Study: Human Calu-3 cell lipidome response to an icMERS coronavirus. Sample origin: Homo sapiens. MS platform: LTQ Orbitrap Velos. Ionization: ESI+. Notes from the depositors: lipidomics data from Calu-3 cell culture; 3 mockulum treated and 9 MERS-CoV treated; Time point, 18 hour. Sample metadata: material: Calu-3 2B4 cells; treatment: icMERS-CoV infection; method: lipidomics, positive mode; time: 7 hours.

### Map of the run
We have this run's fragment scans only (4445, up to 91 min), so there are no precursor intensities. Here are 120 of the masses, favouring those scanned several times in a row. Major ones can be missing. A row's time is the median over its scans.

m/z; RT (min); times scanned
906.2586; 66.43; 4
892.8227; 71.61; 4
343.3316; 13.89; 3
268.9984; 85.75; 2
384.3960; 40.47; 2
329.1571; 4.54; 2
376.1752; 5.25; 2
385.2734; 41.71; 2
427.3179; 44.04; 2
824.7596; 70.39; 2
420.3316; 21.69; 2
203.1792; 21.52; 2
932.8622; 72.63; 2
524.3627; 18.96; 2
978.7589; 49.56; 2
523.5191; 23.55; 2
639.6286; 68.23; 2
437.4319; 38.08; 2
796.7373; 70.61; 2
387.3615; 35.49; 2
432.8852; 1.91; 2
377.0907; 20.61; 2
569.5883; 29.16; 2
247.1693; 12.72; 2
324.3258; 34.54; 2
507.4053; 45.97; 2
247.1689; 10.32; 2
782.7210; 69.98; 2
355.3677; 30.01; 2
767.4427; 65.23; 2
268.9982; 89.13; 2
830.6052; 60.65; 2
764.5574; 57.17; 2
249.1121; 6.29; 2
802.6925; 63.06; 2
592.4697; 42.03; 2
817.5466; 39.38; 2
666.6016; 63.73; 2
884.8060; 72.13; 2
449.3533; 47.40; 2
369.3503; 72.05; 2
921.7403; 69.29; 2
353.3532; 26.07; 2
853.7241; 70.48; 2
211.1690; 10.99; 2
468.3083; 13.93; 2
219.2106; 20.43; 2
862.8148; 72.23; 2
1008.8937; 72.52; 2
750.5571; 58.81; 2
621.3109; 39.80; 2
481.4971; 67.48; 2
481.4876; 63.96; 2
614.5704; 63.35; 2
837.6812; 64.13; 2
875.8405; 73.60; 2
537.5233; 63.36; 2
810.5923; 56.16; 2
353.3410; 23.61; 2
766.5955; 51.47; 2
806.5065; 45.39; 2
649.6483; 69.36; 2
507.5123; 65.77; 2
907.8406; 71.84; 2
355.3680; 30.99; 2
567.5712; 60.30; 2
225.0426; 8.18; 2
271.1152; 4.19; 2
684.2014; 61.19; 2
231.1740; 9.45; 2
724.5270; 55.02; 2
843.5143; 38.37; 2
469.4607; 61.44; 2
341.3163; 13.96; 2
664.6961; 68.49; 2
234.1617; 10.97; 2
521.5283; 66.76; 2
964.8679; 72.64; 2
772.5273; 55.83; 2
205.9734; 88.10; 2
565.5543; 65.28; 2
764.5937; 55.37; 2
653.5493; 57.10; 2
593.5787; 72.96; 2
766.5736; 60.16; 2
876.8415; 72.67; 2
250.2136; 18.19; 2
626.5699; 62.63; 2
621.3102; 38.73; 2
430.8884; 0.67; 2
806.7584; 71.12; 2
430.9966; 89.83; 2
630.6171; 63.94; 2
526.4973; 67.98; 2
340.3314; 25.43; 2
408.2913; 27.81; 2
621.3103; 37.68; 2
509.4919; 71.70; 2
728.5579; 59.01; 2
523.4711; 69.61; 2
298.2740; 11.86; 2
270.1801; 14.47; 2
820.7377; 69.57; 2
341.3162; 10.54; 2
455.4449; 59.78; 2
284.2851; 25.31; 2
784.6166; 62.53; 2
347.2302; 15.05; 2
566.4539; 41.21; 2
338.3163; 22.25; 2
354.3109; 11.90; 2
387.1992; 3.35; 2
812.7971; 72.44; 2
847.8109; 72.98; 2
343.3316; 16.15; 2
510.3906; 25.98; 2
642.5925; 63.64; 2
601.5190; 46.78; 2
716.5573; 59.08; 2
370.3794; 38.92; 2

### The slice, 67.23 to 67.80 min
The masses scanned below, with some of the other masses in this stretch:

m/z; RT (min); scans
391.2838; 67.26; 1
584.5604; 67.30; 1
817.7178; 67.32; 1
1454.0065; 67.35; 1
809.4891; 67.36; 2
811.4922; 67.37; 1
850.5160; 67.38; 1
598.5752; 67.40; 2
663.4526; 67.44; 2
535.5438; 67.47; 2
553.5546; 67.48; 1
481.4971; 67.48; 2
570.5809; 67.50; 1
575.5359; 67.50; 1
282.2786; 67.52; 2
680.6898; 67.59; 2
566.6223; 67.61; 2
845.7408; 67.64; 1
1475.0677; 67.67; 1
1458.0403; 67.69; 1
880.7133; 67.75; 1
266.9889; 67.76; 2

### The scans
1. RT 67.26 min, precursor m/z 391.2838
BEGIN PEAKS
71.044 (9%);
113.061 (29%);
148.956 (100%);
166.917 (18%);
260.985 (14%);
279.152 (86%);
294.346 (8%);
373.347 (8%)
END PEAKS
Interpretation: Best ion formula, uncertain: C24H39O4+. This scan alone may not settle the call. Some main peaks are unassigned, so the spectrum may be mixed.

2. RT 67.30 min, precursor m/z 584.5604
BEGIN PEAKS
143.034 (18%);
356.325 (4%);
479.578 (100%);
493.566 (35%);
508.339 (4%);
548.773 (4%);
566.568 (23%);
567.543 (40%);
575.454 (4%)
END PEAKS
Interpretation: Best ion formula, uncertain: C36H74NO4+. Some main peaks are unassigned, so the spectrum may be mixed.

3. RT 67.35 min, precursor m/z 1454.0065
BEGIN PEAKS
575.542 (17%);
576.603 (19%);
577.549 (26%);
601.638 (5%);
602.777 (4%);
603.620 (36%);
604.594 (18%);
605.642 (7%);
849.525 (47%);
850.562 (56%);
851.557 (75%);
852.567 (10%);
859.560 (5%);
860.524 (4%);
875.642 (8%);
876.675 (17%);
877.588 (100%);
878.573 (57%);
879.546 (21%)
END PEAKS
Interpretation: Best ion formula, uncertain: C81H147O17P2+. This ion alone may not settle the call. Some main peaks are unassigned, so the spectrum may be mixed.

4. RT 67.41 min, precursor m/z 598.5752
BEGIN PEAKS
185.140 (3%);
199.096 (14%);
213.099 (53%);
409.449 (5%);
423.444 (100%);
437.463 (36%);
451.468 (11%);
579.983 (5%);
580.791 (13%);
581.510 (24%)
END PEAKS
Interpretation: Best ion formula, uncertain: C37H76NO4+.

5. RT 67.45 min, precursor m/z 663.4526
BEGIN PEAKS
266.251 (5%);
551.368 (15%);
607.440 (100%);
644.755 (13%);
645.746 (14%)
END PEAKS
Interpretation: Ion formula C42H64O4P+; adduct and structure open. This scan alone may not settle the call.

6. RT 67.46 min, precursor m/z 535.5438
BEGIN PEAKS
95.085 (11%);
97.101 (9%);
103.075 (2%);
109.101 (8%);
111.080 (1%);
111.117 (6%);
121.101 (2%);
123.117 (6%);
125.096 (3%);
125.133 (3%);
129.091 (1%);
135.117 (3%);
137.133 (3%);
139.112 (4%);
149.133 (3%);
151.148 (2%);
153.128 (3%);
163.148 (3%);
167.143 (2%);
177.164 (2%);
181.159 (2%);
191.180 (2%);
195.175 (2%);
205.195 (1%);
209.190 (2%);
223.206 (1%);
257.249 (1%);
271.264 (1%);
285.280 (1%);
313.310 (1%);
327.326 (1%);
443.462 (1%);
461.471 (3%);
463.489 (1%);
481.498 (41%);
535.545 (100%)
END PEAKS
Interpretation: Likely inorganic or metal-containing ion. This scan alone may not settle the call. (p = 0.78)

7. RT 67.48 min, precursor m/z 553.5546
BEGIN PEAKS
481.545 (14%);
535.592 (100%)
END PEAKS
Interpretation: Likely inorganic or metal-containing ion. This scan alone may not settle the call. (p = 0.78)

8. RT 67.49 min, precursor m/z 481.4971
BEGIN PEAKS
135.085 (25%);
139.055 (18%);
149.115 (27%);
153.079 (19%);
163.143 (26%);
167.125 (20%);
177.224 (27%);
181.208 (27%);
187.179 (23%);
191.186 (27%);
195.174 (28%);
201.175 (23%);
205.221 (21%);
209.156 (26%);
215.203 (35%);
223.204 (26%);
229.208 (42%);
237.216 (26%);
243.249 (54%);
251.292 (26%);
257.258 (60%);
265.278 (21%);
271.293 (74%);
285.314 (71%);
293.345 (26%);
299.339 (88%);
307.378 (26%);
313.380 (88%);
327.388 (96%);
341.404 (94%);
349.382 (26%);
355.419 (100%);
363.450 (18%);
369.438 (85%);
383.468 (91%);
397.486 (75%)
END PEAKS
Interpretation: Best ion formula, uncertain: C32H65O2+. This scan alone may not settle the call. Some main peaks are unassigned, so the spectrum may be mixed.

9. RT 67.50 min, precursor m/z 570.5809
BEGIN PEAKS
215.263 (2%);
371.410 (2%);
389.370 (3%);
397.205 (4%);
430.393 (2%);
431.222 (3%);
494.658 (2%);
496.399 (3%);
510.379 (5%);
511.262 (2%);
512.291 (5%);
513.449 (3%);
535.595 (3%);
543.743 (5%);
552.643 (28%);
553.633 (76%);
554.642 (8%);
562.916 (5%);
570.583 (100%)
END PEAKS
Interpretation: Best ion formula, uncertain: C36H76NO3+. This scan alone may not settle the call.

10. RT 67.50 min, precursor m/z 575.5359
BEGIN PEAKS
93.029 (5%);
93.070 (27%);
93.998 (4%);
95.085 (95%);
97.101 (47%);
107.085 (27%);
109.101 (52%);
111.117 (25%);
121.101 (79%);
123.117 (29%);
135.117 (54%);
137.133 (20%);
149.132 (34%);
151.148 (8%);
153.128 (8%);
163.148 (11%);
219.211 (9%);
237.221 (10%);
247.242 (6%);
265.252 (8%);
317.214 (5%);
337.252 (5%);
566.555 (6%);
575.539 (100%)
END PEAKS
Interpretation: Best ion formula, uncertain: C36H72NaO3+. This ion alone may not settle the call. (p = 0.66).
Peak assignments: 575.539 = C36H72NaO3+ precursor | 265.252 = C18H33O+ | 247.242 = C18H31+ | 237.221 = C16H29O+ | 219.211 = C16H27+ | 163.148 = C12H19+ | 153.128 = C10H17O+ | 151.148 = C11H19+ | 149.132 = C11H17+ | 137.133 = C10H17+ | 135.117 = C10H15+ | 123.117 = C9H15+ | 121.101 = C9H13+ | 111.117 = C8H15+ | 109.101 = C8H13+ | 107.085 = C8H11+ | 97.101 = C7H13+ | 95.085 = C7H11+ | 93.070 = C7H9+

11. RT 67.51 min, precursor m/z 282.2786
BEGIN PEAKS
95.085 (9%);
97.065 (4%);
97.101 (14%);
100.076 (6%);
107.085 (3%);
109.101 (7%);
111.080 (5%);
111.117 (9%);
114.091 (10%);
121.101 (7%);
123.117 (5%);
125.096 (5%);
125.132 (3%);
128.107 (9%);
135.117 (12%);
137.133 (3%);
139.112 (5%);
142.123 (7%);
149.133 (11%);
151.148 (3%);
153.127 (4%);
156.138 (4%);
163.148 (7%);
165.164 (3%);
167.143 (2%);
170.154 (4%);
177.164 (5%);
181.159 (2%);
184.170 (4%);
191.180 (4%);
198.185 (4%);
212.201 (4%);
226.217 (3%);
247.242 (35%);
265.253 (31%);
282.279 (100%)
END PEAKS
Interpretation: Tentatively the lipid FA 18:1 amide (C18H35NO, [M+H]+). (p = 0.61).
Peak assignments: 282.279 = C18H36NO+ precursor | 265.253 = C18H33O+ loss of NH3 | 247.242 = C18H31+ loss of H2O + NH3 | 226.217 = C14H28NO+ loss of C4H8 | 212.201 = C13H26NO+ loss of C5H10 | 198.185 = C12H24NO+ loss of C6H12 | 184.170 = C11H22NO+ loss of C7H14 | 181.159 = C12H21O+ | 170.154 = C10H20NO+ | 167.143 = C11H19O+ | 165.164 = C12H21+ | 156.138 = C9H18NO+ | 153.127 = C10H17O+ | 151.148 = C11H19+ | 149.133 = C11H17+ | 142.123 = C8H16NO+ | 139.112 = C9H15O+ | 137.133 = C10H17+ | 135.117 = C10H15+ | 128.107 = C7H14NO+ | 125.132 = C9H17+ | 125.096 = C8H13O+ | 123.117 = C9H15+ | 121.101 = C9H13+ | 114.091 = C6H12NO+ | 111.117 = C8H15+ | 111.080 = C7H11O+ | 109.101 = C8H13+ | 107.085 = C8H11+ | 100.076 = C5H10NO+ | 97.101 = C7H13+ | 97.065 = C6H9O+ | 95.085 = C7H11+

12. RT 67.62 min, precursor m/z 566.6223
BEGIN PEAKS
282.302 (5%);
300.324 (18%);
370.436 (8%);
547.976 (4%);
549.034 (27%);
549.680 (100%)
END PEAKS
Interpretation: Best ion formula, uncertain: C38H80NO+. This scan alone may not settle the call. Some main peaks are unassigned, so the spectrum may be mixed.

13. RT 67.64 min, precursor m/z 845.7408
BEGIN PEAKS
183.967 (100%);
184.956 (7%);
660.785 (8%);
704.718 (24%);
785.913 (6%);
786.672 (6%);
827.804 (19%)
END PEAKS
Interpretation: Best ion formula, uncertain: C49H102N2O6P+. This scan alone may not settle the call.

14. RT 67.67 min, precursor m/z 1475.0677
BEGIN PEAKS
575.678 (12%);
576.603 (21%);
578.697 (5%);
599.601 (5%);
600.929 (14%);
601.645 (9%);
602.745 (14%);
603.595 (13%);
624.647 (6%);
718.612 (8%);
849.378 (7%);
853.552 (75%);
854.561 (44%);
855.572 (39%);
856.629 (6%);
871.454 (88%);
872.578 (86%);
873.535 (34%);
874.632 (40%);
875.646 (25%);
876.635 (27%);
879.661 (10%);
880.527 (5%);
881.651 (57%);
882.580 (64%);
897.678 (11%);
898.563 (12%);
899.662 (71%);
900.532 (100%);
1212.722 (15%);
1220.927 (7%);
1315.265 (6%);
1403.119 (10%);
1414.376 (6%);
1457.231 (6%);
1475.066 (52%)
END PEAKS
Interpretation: Best ion formula, uncertain: C81H154NO17P2+. This scan alone may not settle the call. Some main peaks are unassigned, so the spectrum may be mixed.

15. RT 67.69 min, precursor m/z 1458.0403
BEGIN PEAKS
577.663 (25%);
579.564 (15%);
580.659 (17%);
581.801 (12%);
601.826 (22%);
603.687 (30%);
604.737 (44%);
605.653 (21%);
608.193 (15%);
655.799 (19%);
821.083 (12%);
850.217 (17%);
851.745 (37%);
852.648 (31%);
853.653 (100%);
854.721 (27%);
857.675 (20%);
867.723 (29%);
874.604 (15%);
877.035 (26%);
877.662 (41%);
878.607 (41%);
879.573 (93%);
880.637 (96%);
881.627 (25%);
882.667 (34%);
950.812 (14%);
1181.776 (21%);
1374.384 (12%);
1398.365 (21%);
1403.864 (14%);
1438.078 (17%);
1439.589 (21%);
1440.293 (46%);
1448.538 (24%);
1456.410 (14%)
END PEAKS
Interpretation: Best ion formula, uncertain: C81H151O17P2+. This ion alone may not settle the call. Some main peaks are unassigned, so the spectrum may be mixed.

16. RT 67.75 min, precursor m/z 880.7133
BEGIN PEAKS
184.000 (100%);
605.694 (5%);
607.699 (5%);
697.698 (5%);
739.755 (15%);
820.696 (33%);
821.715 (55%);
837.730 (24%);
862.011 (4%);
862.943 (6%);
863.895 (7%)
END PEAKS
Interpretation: Tentatively the lipid PC 44:2 (C52H100NO8P, [M+H-H2O]+). (p = 0.56).
Peak assignments: 821.715 = C51H98O5P+ loss of CHNO2 | 820.696 = C50H95NO5P+ loss of C2H4O2 | 605.694 = C43H89+ | 184.000 = C3H7NO6P+

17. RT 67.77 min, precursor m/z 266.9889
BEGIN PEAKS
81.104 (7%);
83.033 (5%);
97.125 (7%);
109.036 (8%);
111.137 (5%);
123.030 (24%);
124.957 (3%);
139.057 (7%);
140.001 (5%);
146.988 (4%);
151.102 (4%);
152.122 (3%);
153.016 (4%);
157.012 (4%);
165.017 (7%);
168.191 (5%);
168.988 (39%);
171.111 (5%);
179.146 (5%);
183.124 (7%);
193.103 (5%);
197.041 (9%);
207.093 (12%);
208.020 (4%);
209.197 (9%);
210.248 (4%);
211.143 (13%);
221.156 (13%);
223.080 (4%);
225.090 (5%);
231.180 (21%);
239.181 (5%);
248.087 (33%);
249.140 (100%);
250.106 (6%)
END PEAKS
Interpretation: Likely inorganic or metal-containing ion. This scan alone may not settle the call. (p = 0.78)

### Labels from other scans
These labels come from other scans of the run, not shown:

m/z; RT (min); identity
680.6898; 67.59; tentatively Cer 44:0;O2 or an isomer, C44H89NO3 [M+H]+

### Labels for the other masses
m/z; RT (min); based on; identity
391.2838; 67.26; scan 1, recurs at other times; tentatively C24H39O4+ (the spectrum may be mixed) (perhaps background, or a peak's tail)
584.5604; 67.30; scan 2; tentatively C36H74NO4+ (the spectrum may be mixed)
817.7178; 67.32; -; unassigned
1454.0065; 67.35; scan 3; tentatively C81H147O17P2+ (the spectrum may be mixed)
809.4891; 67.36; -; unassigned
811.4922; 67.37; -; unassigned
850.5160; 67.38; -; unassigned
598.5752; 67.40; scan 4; tentatively C37H76NO4+
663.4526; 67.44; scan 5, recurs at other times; probably C42H64O4P+ (perhaps background, or a peak's tail)
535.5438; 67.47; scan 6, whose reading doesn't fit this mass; unassigned
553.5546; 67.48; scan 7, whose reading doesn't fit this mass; unassigned
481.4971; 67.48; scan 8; tentatively C32H65O2+ (the spectrum may be mixed)
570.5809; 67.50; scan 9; tentatively C36H76NO3+
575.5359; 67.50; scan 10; tentatively C36H72NaO3+
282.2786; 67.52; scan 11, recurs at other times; tentatively FA 18:1 amide, C18H35NO [M+H]+, usually a lab contaminant (perhaps background, or a peak's tail)
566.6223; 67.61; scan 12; tentatively C38H80NO+ (the spectrum may be mixed)
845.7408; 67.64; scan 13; tentatively C49H102N2O6P+
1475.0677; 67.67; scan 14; tentatively C81H154NO17P2+ (the spectrum may be mixed)
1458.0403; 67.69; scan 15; tentatively C81H151O17P2+ (the spectrum may be mixed)
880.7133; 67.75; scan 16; tentatively PC 44:2, C52H100NO8P [M+H-H2O]+
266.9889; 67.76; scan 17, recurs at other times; probably an inorganic or metal-containing ion (perhaps background, or a peak's tail)